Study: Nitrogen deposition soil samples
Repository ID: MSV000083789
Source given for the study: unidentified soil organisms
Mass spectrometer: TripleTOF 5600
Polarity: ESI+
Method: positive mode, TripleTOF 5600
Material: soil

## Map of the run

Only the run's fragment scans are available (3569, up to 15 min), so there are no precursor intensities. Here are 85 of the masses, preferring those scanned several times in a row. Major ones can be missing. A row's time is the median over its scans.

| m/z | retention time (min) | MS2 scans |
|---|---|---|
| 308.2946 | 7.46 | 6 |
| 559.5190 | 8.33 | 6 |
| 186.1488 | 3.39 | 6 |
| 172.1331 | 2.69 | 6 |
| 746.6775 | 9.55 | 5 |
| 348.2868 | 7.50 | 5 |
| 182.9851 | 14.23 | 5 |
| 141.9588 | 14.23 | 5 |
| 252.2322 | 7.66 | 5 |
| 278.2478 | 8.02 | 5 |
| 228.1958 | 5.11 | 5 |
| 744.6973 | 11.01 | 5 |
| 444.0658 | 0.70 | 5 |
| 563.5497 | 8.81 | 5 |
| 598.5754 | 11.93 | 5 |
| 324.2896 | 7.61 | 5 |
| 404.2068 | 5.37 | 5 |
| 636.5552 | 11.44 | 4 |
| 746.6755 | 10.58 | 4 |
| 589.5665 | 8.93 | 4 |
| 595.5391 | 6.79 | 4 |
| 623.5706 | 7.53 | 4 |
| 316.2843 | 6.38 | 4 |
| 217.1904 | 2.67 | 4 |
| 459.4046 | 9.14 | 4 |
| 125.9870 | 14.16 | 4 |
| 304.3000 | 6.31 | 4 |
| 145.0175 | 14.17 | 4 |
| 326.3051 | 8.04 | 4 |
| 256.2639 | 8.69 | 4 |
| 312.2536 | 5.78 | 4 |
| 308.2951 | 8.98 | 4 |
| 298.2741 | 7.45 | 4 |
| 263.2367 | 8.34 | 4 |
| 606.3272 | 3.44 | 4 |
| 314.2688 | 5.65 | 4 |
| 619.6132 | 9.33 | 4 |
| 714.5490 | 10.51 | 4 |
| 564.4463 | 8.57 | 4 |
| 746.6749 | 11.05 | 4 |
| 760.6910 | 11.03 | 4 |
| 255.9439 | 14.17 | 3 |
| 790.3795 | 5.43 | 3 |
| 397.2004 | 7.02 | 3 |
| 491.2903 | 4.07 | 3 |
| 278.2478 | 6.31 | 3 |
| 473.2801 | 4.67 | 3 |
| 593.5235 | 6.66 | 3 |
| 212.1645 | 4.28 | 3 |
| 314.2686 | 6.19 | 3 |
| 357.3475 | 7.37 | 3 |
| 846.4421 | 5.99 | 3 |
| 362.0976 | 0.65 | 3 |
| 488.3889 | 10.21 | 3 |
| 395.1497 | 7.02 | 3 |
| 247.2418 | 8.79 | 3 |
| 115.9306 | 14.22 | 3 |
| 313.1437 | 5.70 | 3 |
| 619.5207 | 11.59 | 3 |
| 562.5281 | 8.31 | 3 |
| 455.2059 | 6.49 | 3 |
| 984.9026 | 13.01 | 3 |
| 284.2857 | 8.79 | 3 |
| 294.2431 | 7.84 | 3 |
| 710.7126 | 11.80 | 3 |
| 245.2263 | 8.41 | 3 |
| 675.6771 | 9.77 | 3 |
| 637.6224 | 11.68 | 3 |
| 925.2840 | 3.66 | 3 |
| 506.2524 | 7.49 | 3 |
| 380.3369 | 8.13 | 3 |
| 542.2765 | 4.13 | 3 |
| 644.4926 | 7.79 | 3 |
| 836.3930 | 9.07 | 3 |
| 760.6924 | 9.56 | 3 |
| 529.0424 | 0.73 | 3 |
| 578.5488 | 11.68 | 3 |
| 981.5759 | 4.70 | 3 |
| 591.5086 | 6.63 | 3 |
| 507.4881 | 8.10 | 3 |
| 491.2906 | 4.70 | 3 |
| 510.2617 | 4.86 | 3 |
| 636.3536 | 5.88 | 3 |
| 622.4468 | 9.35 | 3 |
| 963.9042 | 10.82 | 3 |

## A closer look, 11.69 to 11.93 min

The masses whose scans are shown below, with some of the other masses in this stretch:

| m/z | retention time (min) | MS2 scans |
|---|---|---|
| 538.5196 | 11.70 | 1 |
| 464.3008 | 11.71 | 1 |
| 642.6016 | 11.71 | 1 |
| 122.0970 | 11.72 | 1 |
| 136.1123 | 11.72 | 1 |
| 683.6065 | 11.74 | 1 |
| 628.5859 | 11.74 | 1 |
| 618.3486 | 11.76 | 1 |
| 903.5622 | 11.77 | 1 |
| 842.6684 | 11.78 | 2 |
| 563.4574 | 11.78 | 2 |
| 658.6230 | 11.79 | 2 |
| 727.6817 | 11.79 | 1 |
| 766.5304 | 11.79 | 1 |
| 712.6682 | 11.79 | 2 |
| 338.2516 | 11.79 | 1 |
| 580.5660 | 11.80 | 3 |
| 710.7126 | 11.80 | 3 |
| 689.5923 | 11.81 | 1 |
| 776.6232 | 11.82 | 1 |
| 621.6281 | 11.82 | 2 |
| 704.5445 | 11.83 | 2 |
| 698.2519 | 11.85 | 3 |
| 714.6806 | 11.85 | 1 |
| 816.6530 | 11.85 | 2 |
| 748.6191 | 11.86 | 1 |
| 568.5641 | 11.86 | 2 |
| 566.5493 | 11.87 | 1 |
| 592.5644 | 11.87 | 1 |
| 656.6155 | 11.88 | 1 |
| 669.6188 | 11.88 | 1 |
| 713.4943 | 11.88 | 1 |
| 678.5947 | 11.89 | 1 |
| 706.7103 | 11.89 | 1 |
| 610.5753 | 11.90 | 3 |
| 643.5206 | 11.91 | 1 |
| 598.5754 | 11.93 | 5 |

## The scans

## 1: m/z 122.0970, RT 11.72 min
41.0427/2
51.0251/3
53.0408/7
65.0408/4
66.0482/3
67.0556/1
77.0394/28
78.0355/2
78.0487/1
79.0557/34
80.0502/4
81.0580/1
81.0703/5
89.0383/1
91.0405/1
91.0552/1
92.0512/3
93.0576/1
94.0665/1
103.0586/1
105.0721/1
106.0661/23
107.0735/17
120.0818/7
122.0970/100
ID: Ion C8H12N+, likely [M+H]+ of C8H11N; structure open. Confidence 0.98.
Chance of each structure for C8H11N [M+H]+:
  2,4,6-Trimethylpyridine, Cc1cc(C)nc(C)c1 28%
  2,3,6-trimethylpyridine, Cc1ccc(C)c(C)n1 6%
  2,3,5-Trimethylpyridine, Cc1cnc(C)c(C)c1 4%
  none of these 62%
Peaks:
  122.0970: precursor
  106.0661: C7H8N+ (loss of CH4)
  94.0665: C6H8N+ (loss of C2H4)
  81.0703: C6H9+ (loss of C2H3N)
  80.0502: C5H6N+ (loss of C3H6)
  79.0557: C6H7+ (loss of C2H5N)
  77.0394: C6H5+ (loss of C2H7N)

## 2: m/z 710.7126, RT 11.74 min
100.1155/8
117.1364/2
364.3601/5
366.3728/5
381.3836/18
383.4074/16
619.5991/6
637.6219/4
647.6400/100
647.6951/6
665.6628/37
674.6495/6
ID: Formula candidates: C49H92NO+, score 0.23. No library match.

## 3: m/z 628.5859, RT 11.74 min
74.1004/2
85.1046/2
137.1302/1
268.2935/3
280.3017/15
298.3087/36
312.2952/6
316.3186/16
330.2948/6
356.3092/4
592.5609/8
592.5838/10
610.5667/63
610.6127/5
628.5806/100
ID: Ion formula C38H78NO5+; adduct and structure open. This scan alone may not settle the call. Confidence 0.98.
Peaks:
  628.5806: precursor
  592.5609: C38H74NO3+ (loss of 2 H2O)
  316.3186: C19H42NO2+
  298.3087: C19H40NO+
  280.3017: C19H38N+

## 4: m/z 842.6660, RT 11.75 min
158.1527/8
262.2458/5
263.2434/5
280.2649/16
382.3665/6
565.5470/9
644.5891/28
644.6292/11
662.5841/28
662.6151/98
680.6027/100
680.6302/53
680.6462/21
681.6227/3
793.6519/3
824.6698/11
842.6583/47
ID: Ion C48H92NO10+, likely [M+H]+ of C48H91NO10; structure open. This scan alone may not settle the call. Confidence 0.76.
Peaks:
  680.6302: C46H82NO2+
  680.6027: C45H78NO3+
  662.5841: C45H76NO2+
  644.6292: C43H82NO2+
  382.3665: C24H48NO2+
  280.2649: C18H34NO+
  158.1527: C9H20NO+

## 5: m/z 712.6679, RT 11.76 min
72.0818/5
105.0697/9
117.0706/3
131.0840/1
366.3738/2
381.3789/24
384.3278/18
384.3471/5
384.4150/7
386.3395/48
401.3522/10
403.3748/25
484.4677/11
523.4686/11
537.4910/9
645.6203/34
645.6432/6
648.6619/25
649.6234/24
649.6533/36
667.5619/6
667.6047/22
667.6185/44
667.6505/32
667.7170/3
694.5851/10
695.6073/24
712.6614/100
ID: Losses from the precursor: CH3NO to 667.6505, C2H7N to 667.6047. Fragments with one fitting formula: 72.0818 C4H10N+. No confident formula. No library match.

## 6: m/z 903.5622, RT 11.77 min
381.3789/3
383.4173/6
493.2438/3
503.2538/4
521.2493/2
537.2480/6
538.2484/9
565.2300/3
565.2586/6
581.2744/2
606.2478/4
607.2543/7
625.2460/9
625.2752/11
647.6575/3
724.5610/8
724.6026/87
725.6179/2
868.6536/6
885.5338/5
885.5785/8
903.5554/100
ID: Tentative composition C55H75N4O7+. This spectrum alone may not be enough to confirm it.

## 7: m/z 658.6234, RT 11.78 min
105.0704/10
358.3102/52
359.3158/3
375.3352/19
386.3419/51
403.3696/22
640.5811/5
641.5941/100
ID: Tentative composition C42H80N3O2+. Confidence 0.65.
Chance of each structure for C42H76N2O2 [M+NH4]+:
  CCCCCCCCCCCCCCCCCC(=O)NCc1cccc(CNC(=O)CCCCCCCCCCCCCCC)c1 (in silico) 20%
  none of these 80%
Peaks:
  641.5941: C42H77N2O2+ (loss of NH3)
  403.3696: C26H47N2O+
  386.3419: C26H44NO+
  375.3352: C24H43N2O+
  358.3102: C24H40NO+
  105.0704: C8H9+

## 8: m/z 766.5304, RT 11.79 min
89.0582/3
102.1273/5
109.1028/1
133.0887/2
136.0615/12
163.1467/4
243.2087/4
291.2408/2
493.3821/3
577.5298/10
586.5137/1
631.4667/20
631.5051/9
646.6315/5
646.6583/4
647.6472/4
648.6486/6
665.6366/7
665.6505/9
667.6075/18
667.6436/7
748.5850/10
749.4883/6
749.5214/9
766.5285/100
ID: Fragments with one fitting formula: 102.1273 C6H16N+, 89.0582 C4H9O2+. No confident formula. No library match.

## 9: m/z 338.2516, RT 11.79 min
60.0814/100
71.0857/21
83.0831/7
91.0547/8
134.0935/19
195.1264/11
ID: Fragments with one fitting formula: 91.0547 C7H7+, 71.0857 C5H11+, 60.0814 C3H10N+. Formula candidates: C16H36NO6+, score 0.09. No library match.

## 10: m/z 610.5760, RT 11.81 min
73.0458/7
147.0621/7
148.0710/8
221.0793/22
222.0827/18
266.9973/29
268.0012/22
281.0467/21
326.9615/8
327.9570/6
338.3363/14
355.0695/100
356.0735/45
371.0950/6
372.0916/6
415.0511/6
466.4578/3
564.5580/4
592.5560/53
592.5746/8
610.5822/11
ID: Reads as siloxane background ion. Confidence 0.95.

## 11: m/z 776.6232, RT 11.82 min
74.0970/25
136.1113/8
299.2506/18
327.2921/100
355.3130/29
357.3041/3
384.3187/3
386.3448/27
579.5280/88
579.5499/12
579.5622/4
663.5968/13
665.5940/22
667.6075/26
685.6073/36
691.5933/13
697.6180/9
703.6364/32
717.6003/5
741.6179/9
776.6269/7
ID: Level 4: C43H86NO10+.
Peaks:
  776.6269: precursor
  663.5968: C42H79O5+
  579.5499: C41H71O+
  579.5280: C37H71O4+
  386.3448: C26H44NO+
  136.1113: C9H14N+
  74.0970: C4H12N+

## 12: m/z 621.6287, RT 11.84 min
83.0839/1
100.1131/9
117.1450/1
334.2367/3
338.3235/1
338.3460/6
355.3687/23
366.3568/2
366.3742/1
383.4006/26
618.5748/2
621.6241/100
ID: Ion C40H81N2O2+, likely [M+H]+ of C40H80N2O2; structure open. Confidence 0.97.
Chance of each structure for C40H80N2O2 [M+H]+:
  CCCCCCCCCCCCCCCCCC(=O)NCCCCCCNC(=O)CCCCCCCCCCCCCCC (in silico) 19%
  N-[(5R)-5-(hexadecanoylamino)hexyl]octadecanamide, CCCCCCCCCCCCCCCCCC(=O)NCCCCC(C)NC(=O)CCCCCCCCCCCCCCC 7%
  N-[(2R)-6-(hexadecanoylamino)hexan-2-yl]octadecanamide, CCCCCCCCCCCCCCCCCC(=O)NC(C)CCCCNC(=O)CCCCCCCCCCCCCCC 4%
  none of these 70%
Peaks:
  621.6241: precursor
  383.4006: C24H51N2O+
  366.3742: C24H48NO+
  355.3687: C22H47N2O+
  100.1131: C6H14N+

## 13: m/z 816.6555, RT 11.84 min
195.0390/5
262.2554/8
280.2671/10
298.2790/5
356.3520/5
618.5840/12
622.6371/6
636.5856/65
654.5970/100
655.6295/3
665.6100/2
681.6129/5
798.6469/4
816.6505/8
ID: Tentatively the lipid HexCer 40:1;O4 (C46H89NO10, [M+H]+). Confidence 0.62.
Peaks:
  816.6505: precursor
  654.5970: C40H80NO5+
  618.5840: C40H76NO3+
  356.3520: C22H46NO2+

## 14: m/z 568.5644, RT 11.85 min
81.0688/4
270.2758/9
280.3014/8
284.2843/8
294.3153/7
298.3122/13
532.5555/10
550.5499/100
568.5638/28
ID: Tentatively the lipid Cer 36:0;O2 (C36H73NO3, [M+H]+). Confidence 0.59.
Peaks:
  568.5638: precursor
  550.5499: C36H72NO2+ (loss of H2O)
  298.3122: C19H40NO+
  294.3153: C20H40N+
  280.3014: C19H38N+
  81.0688: C6H9+

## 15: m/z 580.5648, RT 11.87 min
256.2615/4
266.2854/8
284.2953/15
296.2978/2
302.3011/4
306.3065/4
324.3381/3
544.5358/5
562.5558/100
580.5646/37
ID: Ion formula C37H74NO3+; adduct and structure open. Confidence 1.00.
Peaks:
  580.5646: precursor
  562.5558: C37H72NO2+ (loss of H2O)
  284.2953: C18H38NO+
  266.2854: C18H36N+

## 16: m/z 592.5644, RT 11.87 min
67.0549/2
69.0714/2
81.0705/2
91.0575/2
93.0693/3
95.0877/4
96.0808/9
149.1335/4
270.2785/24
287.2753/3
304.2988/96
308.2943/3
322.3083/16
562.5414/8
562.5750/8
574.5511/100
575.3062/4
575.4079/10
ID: Ion formula C38H74NO3+; adduct and structure open. Confidence 1.00.
Peaks:
  574.5511: C38H72NO2+ (loss of H2O)
  322.3083: C21H40NO+
  304.2988: C21H38N+
  270.2785: C17H36NO+
  149.1335: C11H17+
  96.0808: C6H10N+

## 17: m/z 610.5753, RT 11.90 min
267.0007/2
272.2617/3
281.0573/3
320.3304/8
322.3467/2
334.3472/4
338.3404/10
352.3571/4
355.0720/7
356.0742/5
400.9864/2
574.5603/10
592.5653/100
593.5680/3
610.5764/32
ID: Ion C38H76NO4+, likely [M+H]+ of C38H75NO4; structure open. Confidence 0.96.
Peaks:
  610.5764: precursor
  592.5653: C38H74NO3+ (loss of H2O)
  574.5603: C38H72NO2+ (loss of 2 H2O)
  352.3571: C23H46NO+
  338.3404: C22H44NO+
  334.3472: C23H44N+
  320.3304: C22H42N+

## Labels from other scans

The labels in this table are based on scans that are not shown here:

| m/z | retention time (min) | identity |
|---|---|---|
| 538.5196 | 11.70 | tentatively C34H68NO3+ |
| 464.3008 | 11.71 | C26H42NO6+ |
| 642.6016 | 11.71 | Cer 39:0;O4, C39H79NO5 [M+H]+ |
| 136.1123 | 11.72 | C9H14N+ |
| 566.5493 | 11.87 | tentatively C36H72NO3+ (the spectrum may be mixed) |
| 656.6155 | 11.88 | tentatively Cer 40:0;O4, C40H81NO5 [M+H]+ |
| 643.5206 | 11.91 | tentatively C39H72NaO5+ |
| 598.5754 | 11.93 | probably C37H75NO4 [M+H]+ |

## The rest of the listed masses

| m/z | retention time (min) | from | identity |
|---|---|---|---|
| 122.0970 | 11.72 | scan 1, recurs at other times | probably C8H11N [M+H]+ (perhaps background, or a peak's tail) |
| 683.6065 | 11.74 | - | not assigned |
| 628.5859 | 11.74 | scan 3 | probably C38H78NO5+ |
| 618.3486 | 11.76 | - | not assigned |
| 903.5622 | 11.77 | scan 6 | tentatively C55H75N4O7+ |
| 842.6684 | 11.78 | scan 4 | probably C48H91NO10 [M+H]+ |
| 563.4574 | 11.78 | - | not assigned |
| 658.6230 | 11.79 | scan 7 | tentatively C42H80N3O2+ |
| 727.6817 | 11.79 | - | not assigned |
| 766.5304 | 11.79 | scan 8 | not assigned |
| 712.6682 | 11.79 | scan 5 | not assigned |
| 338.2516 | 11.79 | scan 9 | not assigned |
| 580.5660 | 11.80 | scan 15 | C37H74NO3+ |
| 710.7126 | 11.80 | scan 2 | not assigned |
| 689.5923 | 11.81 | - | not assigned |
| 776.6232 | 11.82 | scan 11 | C43H86NO10+ |
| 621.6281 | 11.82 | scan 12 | probably C40H80N2O2 [M+H]+ |
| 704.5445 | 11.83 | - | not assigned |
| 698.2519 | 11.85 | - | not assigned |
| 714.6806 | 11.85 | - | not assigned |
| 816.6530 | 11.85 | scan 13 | tentatively HexCer 40:1;O4, C46H89NO10 [M+H]+ |
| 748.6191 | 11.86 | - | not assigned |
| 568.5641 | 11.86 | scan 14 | tentatively Cer 36:0;O2, C36H73NO3 [M+H]+ |
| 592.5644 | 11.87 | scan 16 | C38H74NO3+ |
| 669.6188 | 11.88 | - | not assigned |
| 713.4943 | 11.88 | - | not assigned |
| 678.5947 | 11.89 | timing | probably [M+Na]+ of the molecule that gives 656.6155 (tentatively Cer 40:0;O4) |
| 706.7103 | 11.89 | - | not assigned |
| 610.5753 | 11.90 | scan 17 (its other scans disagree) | probably C38H75NO4 [M+H]+ |

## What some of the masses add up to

- At 11.88 min, 2 masses probably come from one molecule, tentatively Cer 40:0;O4 (C40H81NO5): 656.6155 [M+H]+ and 678.5947 [M+Na]+.